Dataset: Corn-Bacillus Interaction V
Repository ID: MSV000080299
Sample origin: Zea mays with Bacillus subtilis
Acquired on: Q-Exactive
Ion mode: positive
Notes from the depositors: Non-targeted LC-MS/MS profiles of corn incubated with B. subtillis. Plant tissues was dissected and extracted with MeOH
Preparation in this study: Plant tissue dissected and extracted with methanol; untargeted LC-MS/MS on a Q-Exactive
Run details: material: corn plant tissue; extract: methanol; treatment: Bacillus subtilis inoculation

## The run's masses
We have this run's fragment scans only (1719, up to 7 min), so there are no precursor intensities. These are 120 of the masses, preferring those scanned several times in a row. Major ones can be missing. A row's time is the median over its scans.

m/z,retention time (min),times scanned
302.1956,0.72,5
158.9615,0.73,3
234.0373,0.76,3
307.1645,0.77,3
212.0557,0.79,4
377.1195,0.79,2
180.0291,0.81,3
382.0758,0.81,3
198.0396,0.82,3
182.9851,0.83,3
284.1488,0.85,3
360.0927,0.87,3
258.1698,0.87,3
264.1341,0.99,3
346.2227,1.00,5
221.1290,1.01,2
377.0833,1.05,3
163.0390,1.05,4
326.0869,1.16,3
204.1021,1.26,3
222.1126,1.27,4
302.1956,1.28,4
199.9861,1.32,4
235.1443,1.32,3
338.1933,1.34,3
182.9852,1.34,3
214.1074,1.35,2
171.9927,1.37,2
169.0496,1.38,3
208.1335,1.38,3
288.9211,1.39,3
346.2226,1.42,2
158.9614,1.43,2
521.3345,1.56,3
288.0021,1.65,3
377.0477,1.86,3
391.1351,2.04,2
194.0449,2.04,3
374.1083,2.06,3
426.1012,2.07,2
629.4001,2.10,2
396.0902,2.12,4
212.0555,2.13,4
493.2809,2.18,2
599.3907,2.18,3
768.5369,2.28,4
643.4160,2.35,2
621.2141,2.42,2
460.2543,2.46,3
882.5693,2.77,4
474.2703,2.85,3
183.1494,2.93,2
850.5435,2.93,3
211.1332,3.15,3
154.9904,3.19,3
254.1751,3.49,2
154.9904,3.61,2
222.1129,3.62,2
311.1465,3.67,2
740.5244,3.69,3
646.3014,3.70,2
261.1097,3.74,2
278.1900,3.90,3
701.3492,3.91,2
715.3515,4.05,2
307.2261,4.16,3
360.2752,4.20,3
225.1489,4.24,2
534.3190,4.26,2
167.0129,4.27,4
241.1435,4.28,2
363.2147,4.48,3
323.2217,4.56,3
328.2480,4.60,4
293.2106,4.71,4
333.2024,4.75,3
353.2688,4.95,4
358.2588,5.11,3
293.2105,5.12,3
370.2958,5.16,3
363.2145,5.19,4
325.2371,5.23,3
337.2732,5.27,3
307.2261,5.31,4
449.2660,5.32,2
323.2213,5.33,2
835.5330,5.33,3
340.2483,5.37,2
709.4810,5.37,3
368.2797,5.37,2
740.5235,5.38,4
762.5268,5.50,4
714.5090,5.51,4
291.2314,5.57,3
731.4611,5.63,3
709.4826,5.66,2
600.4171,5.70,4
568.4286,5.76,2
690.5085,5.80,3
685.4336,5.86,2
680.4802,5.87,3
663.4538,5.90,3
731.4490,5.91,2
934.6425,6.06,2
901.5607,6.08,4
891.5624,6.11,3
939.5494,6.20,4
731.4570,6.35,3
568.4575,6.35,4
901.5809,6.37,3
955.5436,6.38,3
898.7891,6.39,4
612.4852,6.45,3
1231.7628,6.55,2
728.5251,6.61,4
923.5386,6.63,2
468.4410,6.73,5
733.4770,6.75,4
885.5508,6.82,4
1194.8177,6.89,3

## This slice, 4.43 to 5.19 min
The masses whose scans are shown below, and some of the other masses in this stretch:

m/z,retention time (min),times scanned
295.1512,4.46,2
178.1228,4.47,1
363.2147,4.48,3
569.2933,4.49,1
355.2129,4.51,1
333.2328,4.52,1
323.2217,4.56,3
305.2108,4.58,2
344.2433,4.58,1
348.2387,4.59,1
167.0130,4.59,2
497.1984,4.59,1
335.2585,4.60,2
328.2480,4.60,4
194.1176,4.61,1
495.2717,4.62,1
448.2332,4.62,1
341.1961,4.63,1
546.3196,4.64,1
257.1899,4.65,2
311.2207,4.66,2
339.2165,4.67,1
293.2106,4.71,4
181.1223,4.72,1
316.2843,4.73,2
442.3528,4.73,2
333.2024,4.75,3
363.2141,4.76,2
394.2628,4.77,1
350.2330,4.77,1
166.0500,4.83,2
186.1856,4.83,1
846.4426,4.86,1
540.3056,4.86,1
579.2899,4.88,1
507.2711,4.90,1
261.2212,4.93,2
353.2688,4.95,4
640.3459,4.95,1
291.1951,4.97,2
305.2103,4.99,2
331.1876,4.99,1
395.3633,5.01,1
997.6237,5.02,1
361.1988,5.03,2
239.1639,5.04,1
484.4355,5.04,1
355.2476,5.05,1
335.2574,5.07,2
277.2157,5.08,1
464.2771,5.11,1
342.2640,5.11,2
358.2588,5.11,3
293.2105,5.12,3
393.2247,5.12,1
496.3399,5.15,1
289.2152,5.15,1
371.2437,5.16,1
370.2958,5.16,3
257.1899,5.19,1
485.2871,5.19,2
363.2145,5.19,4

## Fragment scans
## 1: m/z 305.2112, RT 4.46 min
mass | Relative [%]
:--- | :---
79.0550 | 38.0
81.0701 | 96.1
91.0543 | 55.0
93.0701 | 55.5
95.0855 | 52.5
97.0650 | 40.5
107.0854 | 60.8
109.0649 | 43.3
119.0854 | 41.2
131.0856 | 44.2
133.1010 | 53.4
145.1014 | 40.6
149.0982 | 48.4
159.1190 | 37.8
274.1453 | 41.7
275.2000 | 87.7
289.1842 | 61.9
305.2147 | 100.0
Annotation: Mass differences fit CH2O to 275.2000. Small ions: 145.1014 C11H13+, 133.1010 C10H13+, 131.0856 C10H11+, 119.0854 C9H11+, 109.0649 C7H9O+, 107.0854 C8H11+, 97.0650 C6H9O+, 95.0855 C7H11+, 93.0701 C7H9+, 91.0543 C7H7+, 81.0701 C6H9+. Possible markers: 91.0543 (benzyl or tropylium).

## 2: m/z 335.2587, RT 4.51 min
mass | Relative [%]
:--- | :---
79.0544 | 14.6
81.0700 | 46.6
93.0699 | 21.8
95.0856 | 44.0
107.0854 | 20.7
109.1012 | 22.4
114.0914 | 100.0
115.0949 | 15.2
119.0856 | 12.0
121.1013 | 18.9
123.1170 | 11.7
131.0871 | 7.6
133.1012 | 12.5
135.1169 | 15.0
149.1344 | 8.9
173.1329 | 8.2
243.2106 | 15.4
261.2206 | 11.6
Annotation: Small ions: 173.1329 C13H17+, 135.1169 C10H15+, 133.1012 C10H13+, 121.1013 C9H13+, 119.0856 C9H11+, 114.0914 C6H12NO+, 109.1012 C8H13+, 107.0854 C8H11+, 95.0856 C7H11+, 93.0699 C7H9+, 81.0700 C6H9+, 79.0544 C6H7+.

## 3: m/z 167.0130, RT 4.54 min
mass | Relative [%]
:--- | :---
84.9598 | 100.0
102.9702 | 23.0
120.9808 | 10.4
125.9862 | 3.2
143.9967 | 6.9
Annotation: Likely inorganic or metal-containing ion. Estimated probability 0.80.

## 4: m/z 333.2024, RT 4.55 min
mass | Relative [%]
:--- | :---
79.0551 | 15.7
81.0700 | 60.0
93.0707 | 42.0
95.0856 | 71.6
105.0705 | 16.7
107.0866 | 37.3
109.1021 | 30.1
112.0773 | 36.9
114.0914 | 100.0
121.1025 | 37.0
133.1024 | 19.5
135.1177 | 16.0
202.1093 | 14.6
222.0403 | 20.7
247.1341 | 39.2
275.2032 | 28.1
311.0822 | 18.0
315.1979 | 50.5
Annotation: Small ions: 114.0914 C6H12NO+, 105.0705 C8H9+, 95.0856 C7H11+, 81.0700 C6H9+.

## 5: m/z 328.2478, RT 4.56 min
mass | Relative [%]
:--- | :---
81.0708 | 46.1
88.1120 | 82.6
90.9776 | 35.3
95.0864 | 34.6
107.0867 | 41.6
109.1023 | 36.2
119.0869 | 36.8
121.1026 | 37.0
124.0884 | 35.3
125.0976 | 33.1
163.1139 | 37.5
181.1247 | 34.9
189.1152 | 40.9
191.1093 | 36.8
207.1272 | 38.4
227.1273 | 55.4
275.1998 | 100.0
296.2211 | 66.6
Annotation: Composition C18H34NO4+; not identified further. A better scan would help confirm this.

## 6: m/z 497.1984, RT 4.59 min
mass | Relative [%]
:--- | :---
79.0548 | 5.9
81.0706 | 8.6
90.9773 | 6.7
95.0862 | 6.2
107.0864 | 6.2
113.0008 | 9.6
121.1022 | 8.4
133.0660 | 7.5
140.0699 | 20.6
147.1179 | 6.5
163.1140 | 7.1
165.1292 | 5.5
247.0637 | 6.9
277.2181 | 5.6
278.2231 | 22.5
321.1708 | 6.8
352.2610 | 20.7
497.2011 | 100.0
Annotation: Small ions: 95.0862 C7H11+, 81.0706 C6H9+, 79.0548 C6H7+.

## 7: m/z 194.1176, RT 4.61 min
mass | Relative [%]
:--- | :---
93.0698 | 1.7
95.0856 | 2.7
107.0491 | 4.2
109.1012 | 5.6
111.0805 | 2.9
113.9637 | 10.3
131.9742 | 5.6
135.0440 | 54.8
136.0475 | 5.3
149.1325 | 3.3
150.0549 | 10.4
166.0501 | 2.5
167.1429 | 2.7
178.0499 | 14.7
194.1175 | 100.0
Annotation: Ion C11H16NO2+, likely [M+H]+ of C11H15NO2; structure open. Estimated probability 0.72.
Peaks:
95.0856 C7H11+ (C4H5NO2 lost)
107.0491 C7H7O+ (C4H9NO lost)
109.1012 C8H13+ (C3H3NO2 lost)
111.0805 C7H11O+ (C4H5NO lost)
135.0440 C8H7O2+ (C3H9N lost)
150.0549 C8H8NO2+ (C3H8 lost)
194.1175 C11H16NO2+ precursor

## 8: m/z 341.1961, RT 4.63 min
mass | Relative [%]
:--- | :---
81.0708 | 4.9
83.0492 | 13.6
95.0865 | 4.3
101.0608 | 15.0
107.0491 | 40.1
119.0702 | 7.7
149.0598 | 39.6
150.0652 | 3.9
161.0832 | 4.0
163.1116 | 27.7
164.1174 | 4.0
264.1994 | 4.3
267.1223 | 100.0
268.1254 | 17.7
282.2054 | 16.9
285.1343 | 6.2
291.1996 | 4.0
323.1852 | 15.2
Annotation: Ion C18H29O6+, likely [M+H]+ of C18H28O6; structure open. Estimated probability 0.96. Likely class: Benzene and substituted derivatives.
Ranked candidates for C18H28O6 [M+H]+:
CC(C)(C)c1cc(CCC(=O)OCC(CO)(CO)CO)ccc1O (in silico), p=0.21
not listed, p=0.79
Peaks:
81.0708 C6H9+
83.0492 C5H7O+
95.0865 C7H11+
107.0491 C7H7O+
119.0702 C5H11O3+
149.0598 C9H9O2+ (C9H20O4 lost)
163.1116 C11H15O+ (C7H14O5 lost)
267.1223 C14H19O5+ (C4H10O lost)
285.1343 C14H21O6+ (C4H8 lost)
323.1852 C18H27O5+ (H2O lost)

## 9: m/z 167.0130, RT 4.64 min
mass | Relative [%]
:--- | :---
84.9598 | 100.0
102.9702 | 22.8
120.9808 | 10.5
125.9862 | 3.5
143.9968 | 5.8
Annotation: Likely inorganic or metal-containing ion. Estimated probability 0.80.

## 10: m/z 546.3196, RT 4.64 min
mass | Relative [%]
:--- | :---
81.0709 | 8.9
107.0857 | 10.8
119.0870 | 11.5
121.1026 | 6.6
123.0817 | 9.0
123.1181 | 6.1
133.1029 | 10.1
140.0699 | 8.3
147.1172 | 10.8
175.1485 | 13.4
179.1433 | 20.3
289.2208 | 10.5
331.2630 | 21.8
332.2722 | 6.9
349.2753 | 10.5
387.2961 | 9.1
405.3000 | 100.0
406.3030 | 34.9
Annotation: Composition C27H49NO8P+; not identified further. Estimated probability 0.96. Likely class: Glycerophospholipids.
Peaks:
81.0709 C6H9+
107.0857 C8H11+
140.0699 C7H10NO2+
147.1172 C11H15+
175.1485 C13H19+
179.1433 C12H19O+
331.2630 C22H35O2+
349.2753 C22H37O3+ (C5H12NO5P lost)
405.3000 C25H41O4+ (C2H8NO4P lost)

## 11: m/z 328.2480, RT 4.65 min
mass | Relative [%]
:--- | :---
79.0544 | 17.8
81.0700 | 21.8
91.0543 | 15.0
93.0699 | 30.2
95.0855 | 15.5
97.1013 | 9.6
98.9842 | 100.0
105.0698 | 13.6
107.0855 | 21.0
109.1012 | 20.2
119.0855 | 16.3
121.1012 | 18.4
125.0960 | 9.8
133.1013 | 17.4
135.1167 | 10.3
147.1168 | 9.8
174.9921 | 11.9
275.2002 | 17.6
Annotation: Ion C18H34NO4+, likely [M+NH4]+ of C18H30O4; structure open. Estimated probability 0.94.
Peaks:
79.0544 C6H7+
81.0700 C6H9+
91.0543 C7H7+
93.0699 C7H9+
95.0855 C7H11+
97.1013 C7H13+
105.0698 C8H9+
107.0855 C8H11+
109.1012 C8H13+
119.0855 C9H11+
121.1012 C9H13+
125.0960 C8H13O+
133.1013 C10H13+
135.1167 C10H15+ (C8H19NO4 lost)
147.1168 C11H15+
275.2002 C18H27O2+ (2 H2O + NH3 lost)

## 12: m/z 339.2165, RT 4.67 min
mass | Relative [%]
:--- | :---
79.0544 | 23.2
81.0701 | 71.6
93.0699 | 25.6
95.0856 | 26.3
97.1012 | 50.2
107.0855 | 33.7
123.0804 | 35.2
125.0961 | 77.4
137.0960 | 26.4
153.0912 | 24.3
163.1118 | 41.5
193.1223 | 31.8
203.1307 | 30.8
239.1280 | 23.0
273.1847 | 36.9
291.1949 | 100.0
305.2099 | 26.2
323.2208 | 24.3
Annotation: Composition C19H31O5+; not identified further. Estimated probability 1.00.
Peaks:
79.0544 C6H7+
81.0701 C6H9+
93.0699 C7H9+
95.0856 C7H11+
97.1012 C7H13+
107.0855 C8H11+
123.0804 C8H11O+
125.0961 C8H13O+
137.0960 C9H13O+
153.0912 C9H13O2+ (C10H18O3 lost)
163.1118 C11H15O+ (C8H16O4 lost)
193.1223 C12H17O2+ (C7H14O3 lost)
239.1280 C13H19O4+ (C6H12O lost)
273.1847 C18H25O2+
291.1949 C18H27O3+ (CH4O2 lost)

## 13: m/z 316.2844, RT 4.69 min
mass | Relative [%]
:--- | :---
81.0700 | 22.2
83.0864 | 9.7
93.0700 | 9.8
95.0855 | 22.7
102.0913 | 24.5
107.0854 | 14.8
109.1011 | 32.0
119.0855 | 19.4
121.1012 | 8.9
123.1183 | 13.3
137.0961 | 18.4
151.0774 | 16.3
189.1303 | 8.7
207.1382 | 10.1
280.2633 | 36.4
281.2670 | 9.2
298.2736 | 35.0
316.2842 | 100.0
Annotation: Composition C18H38NO3+; not identified further. Estimated probability 0.98.
Peaks:
81.0700 C6H9+
83.0864 C6H11+
93.0700 C7H9+
95.0855 C7H11+
107.0854 C8H11+
109.1011 C8H13+
119.0855 C9H11+
121.1012 C9H13+
137.0961 C9H13O+
280.2633 C18H34NO+ (2 H2O lost)
298.2736 C18H36NO2+ (H2O lost)
316.2842 C18H38NO3+ precursor

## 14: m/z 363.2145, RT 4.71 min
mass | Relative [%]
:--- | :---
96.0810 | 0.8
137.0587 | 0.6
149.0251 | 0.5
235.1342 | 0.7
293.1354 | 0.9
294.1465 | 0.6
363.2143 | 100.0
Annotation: Composition C19H32NaO5+; not identified further. A better scan would help confirm this.

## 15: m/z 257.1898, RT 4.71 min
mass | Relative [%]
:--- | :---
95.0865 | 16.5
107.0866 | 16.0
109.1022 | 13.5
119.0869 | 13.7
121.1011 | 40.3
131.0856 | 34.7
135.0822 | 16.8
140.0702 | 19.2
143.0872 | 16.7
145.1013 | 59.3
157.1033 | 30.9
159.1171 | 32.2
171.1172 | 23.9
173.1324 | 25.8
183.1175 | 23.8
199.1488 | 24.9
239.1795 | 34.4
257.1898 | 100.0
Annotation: Composition C18H25O+; not identified further. Estimated probability 1.00.
Peaks:
95.0865 C7H11+ (C11H14O lost)
109.1022 C8H13+ (C10H12O lost)
121.1011 C9H13+ (C9H12O lost)
131.0856 C10H11+ (C8H14O lost)
145.1013 C11H13+ (C7H12O lost)
159.1171 C12H15+ (C6H10O lost)
171.1172 C13H15+ (C5H10O lost)
173.1324 C13H17+ (C5H8O lost)
183.1175 C14H15+ (C4H10O lost)
199.1488 C15H19+ (C3H6O lost)
239.1795 C18H23+ (H2O lost)
257.1898 C18H25O+ precursor

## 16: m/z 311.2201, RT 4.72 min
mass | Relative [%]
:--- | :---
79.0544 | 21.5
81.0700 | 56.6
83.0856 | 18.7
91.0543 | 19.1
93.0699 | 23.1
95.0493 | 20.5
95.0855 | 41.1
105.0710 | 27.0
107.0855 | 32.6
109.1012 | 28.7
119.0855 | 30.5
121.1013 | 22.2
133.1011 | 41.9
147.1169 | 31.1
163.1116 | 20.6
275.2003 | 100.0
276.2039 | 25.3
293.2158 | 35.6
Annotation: Comes out with scan 11, and together they fit one molecule, C18H30O4, as [M+NH4]+ there and [M+H]+ here. So this ion is probably C18H31O4+.
Peaks:
79.0544 C6H7+
81.0700 C6H9+
83.0856 C6H11+
91.0543 C7H7+
93.0699 C7H9+
95.0493 C6H7O+
95.0855 C7H11+
107.0855 C8H11+
109.1012 C8H13+
119.0855 C9H11+ (C9H20O4 lost)
121.1013 C9H13+ (C9H18O4 lost)
133.1011 C10H13+ (C8H18O4 lost)
147.1169 C11H15+ (C7H16O4 lost)
163.1116 C11H15O+ (C7H16O3 lost)
275.2003 C18H27O2+ (2 H2O lost)

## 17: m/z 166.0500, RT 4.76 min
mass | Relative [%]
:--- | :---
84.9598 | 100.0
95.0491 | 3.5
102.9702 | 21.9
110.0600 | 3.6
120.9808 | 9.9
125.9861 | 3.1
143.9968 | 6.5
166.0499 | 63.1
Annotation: Probably not a sample metabolite as such: calcium adduct ion, CaC2H12N3O3+. Estimated probability 0.59.

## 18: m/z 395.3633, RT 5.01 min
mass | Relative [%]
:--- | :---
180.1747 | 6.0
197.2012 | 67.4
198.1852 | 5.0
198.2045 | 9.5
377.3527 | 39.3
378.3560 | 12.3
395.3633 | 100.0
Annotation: Tentative composition C24H47N2O2+. Estimated probability 0.78.
Peaks:
180.1747 C12H22N+
197.2012 C12H25N2+ (C12H22O2 lost)
198.1852 C12H24NO+ (C12H23NO lost)
377.3527 C24H45N2O+ (H2O lost)
395.3633 C24H47N2O2+ precursor

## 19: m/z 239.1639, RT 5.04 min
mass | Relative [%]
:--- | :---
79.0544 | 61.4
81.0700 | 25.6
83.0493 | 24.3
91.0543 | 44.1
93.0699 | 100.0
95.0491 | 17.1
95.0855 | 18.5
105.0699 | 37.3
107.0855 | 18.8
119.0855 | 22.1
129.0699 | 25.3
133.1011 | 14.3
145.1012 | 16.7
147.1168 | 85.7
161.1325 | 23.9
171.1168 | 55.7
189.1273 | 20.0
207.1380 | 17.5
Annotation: Ion C14H23O3+, likely [M+H]+ of C14H22O3; structure open. Estimated probability 0.75.
Peaks:
79.0544 C6H7+ (C8H16O3 lost)
81.0700 C6H9+ (C8H14O3 lost)
83.0493 C5H7O+ (C9H16O2 lost)
91.0543 C7H7+ (C7H16O3 lost)
93.0699 C7H9+ (C7H14O3 lost)
95.0491 C6H7O+ (C8H16O2 lost)
95.0855 C7H11+ (C7H12O3 lost)
105.0699 C8H9+ (C6H14O3 lost)
107.0855 C8H11+ (C6H12O3 lost)
119.0855 C9H11+ (C5H12O3 lost)
129.0699 C10H9+
133.1011 C10H13+ (C4H10O3 lost)
145.1012 C11H13+
147.1168 C11H15+ (C3H8O3 lost)
161.1325 C12H17+ (C2H6O3 lost)
171.1168 C13H15+
189.1273 C13H17O+
207.1380 C13H19O2+ (CH4O lost)

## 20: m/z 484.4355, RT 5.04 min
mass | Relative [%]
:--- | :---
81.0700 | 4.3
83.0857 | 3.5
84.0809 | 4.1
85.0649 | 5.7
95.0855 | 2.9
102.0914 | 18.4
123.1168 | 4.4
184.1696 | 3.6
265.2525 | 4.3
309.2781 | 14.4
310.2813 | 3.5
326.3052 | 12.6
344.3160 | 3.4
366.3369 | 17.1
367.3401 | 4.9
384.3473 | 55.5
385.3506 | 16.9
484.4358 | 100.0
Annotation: Composition C29H58NO4+; not identified further. Estimated probability 0.96. Likely class: Fatty Acyls.
Peaks:
81.0700 C6H9+
83.0857 C6H11+
84.0809 C5H10N+
85.0649 C5H9O+
95.0855 C7H11+
102.0914 C5H12NO+
184.1696 C11H22NO+
265.2525 C18H33O+
309.2781 C20H37O2+ (C9H21NO2 lost)
326.3052 C20H40NO2+ (C9H18O2 lost)
344.3160 C20H42NO3+ (C9H16O lost)
366.3369 C23H44NO2+ (C6H14O2 lost)
384.3473 C23H46NO3+ (C6H12O lost)
484.4358 C29H58NO4+ precursor

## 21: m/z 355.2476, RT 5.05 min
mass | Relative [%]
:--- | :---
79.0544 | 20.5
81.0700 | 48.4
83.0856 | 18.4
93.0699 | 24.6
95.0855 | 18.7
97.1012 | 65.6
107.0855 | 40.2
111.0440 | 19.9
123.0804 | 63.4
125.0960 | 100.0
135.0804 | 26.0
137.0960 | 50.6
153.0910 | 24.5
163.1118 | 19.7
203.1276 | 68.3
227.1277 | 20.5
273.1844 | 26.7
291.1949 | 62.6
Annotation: Ion C20H35O5+, likely [M+H]+ of C20H34O5; structure open. Estimated probability 0.92.
Peaks:
79.0544 C6H7+
81.0700 C6H9+
83.0856 C6H11+
93.0699 C7H9+
95.0855 C7H11+
97.1012 C7H13+
107.0855 C8H11+
111.0440 C6H7O2+
123.0804 C8H11O+
125.0960 C8H13O+
135.0804 C9H11O+
137.0960 C9H13O+
153.0910 C9H13O2+
163.1118 C11H15O+ (C9H20O4 lost)
203.1276 C10H19O4+ (C10H16O lost)
227.1277 C12H19O4+ (C8H16O lost)
273.1844 C18H25O2+
291.1949 C18H27O3+

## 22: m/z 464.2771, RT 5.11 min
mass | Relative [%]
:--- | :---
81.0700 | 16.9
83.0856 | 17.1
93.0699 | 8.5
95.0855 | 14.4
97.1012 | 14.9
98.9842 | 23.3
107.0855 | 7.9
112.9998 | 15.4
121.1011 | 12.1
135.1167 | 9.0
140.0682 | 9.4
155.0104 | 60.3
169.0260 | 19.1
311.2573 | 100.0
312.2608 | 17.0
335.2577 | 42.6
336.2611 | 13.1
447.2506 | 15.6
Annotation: Ion C22H43NO7P+, likely [M+NH4]+ of C22H39O7P; structure open. Estimated probability 0.91. Likely class: Glycerophospholipids. This ion alone may not settle the call.
Peaks:
81.0700 C6H9+
83.0856 C6H11+
93.0699 C7H9+
95.0855 C7H11+
97.1012 C7H13+
98.9842 H4O4P+
107.0855 C8H11+
112.9998 CH6O4P+
121.1011 C9H13+
135.1167 C10H15+
155.0104 C3H8O5P+
169.0260 C4H10O5P+
311.2573 C19H35O3+ (C3H8NO4P lost)
335.2577 C21H35O3+
447.2506 C22H40O7P+ (NH3 lost)

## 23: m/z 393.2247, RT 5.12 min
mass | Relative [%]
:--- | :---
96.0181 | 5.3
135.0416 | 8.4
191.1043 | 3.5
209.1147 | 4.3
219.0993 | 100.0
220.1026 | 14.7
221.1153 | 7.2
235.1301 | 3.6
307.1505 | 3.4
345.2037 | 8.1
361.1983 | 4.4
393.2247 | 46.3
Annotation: Ion C20H34NaO6+, likely [M+Na]+ of C20H34O6; structure open. Estimated probability 0.98.
Peaks:
135.0416 C6H8NaO2+
209.1147 C10H18NaO3+ (C10H16O3 lost)
219.0993 C11H16NaO3+ (C9H18O3 lost)
221.1153 C11H18NaO3+ (C9H16O3 lost)
345.2037 C19H30NaO4+ (CH4O2 lost)
361.1983 C19H30NaO5+ (CH4O lost)
393.2247 C20H34NaO6+ precursor

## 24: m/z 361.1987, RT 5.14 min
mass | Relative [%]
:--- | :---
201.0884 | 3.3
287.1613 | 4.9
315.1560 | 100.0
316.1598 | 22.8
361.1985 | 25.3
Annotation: Ion C19H30NaO5+, likely [M+Na]+ of C19H30O5; structure open. Estimated probability 0.95.
Peaks:
287.1613 C16H24NaO3+ (C3H6O2 lost)
315.1560 C17H24NaO4+ (C2H6O lost)
361.1985 C19H30NaO5+ precursor

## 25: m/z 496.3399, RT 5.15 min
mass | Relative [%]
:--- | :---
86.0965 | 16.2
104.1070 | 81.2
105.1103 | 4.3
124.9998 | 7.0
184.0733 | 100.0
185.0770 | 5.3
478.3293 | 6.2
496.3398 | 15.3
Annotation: [M+H]+ of LPC 16:0, C24H50NO7P (rule-based lipid annotation).
Peaks:
86.0965 C5H12N+
104.1070 C5H14NO+
124.9998 C2H6O4P+
184.0733 C5H15NO4P+
478.3293 C24H49NO6P+ (H2O lost)
496.3398 C24H51NO7P+ precursor

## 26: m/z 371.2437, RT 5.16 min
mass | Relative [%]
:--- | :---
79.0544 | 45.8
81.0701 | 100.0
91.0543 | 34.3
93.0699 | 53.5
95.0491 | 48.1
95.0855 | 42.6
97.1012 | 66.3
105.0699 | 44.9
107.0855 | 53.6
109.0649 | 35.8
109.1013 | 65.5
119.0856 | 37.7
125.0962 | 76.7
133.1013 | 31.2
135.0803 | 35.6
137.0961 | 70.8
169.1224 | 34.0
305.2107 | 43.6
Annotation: Elutes with scan 23, and the two masses fit one molecule, C20H34O6, as [M+Na]+ there and [M+H]+ here. Without that clue: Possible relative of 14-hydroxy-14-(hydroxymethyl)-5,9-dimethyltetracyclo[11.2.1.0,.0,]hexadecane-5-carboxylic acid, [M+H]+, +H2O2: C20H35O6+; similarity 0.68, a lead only. Candidate ion formulas, none certain: C20H35O6+ 0.62. If right, neutral C20H34O6, [M+H]+. Assuming C20H35O6+: peaks explained: 305.2107 C19H29O3+, 169.1224 C10H17O2+, 137.0961 C9H13O+, 135.0803 C9H11O+, 133.1013 C10H13+, 125.0962 C8H13O+, 119.0856 C9H11+, 109.1013 C8H13+, 109.0649 C7H9O+, 107.0855 C8H11+, 105.0699 C8H9+, 97.1012 C7H13+, 95.0855 C7H11+, 95.0491 C6H7O+, 93.0699 C7H9+, 91.0543 C7H7+, 81.0701 C6H9+, 79.0544 C6H7+.

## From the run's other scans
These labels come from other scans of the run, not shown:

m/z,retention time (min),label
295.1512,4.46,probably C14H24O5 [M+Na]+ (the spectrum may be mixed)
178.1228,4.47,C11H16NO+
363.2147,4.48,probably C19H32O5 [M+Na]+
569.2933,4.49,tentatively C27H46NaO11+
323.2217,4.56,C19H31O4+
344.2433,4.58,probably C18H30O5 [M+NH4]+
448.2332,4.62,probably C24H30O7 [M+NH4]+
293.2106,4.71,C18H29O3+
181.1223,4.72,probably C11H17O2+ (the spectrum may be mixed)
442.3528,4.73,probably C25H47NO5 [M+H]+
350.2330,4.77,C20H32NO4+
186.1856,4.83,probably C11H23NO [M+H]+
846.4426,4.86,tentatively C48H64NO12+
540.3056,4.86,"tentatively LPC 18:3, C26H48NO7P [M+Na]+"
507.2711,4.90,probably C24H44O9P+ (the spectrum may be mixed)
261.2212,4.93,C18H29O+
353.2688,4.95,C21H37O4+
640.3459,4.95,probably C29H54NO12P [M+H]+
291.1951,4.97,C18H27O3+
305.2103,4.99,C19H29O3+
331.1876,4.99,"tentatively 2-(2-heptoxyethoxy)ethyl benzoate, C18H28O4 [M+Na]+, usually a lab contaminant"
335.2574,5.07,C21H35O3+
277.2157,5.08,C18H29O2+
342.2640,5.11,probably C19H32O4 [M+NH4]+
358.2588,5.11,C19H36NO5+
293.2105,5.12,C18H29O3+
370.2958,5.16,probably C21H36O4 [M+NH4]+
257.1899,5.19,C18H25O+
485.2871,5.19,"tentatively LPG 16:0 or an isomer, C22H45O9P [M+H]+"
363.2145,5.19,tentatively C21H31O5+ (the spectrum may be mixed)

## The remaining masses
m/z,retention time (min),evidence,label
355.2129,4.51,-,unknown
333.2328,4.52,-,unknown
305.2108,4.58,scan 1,unknown
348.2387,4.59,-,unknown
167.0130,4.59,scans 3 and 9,probably an inorganic or metal-containing ion
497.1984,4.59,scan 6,unknown
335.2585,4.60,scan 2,unknown
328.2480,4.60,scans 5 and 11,probably C18H30O4 [M+NH4]+
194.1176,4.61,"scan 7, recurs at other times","probably C11H15NO2 [M+H]+ (perhaps background, or a peak's tail)"
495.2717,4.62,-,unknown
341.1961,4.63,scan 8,probably C18H28O6 [M+H]+
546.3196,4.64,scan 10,C27H49NO8P+
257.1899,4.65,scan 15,C18H25O+
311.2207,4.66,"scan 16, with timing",probably [M+H]+ of the molecule that gives 328.2480 (C18H30O4)
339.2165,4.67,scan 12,C19H31O5+
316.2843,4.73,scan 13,C18H38NO3+
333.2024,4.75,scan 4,unknown
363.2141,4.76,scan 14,probably C19H32NaO5+
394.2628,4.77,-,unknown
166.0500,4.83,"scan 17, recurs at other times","probably a calcium adduct ion (perhaps background, or a peak's tail)"
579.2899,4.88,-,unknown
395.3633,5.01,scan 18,tentatively C24H47N2O2+
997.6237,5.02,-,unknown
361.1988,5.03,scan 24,probably C19H30O5 [M+Na]+
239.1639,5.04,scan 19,probably C14H22O3 [M+H]+
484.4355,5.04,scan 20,C29H58NO4+
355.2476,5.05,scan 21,probably C20H34O5 [M+H]+
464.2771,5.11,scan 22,probably C22H39O7P [M+NH4]+
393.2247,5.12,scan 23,probably C20H34O6 [M+Na]+
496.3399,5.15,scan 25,"LPC 16:0, C24H50NO7P [M+H]+"
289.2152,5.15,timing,probably [M+H-2H2O]+ of the molecule that gives 342.2640 (C19H32O4)
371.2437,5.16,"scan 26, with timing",probably [M+H]+ of the molecule that gives 393.2247 (C20H34O6)

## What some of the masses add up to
- At 4.60 min, 2 masses probably come from one molecule, C18H30O4: 328.2480 [M+NH4]+ and 311.2207 [M+H]+.
- At 5.11 min, 2 masses probably come from one molecule, C19H32O4: 342.2640 [M+NH4]+ and 289.2152 [M+H-2H2O]+.
- At 5.12 min, 2 masses probably come from one molecule, C20H34O6: 393.2247 [M+Na]+ and 371.2437 [M+H]+.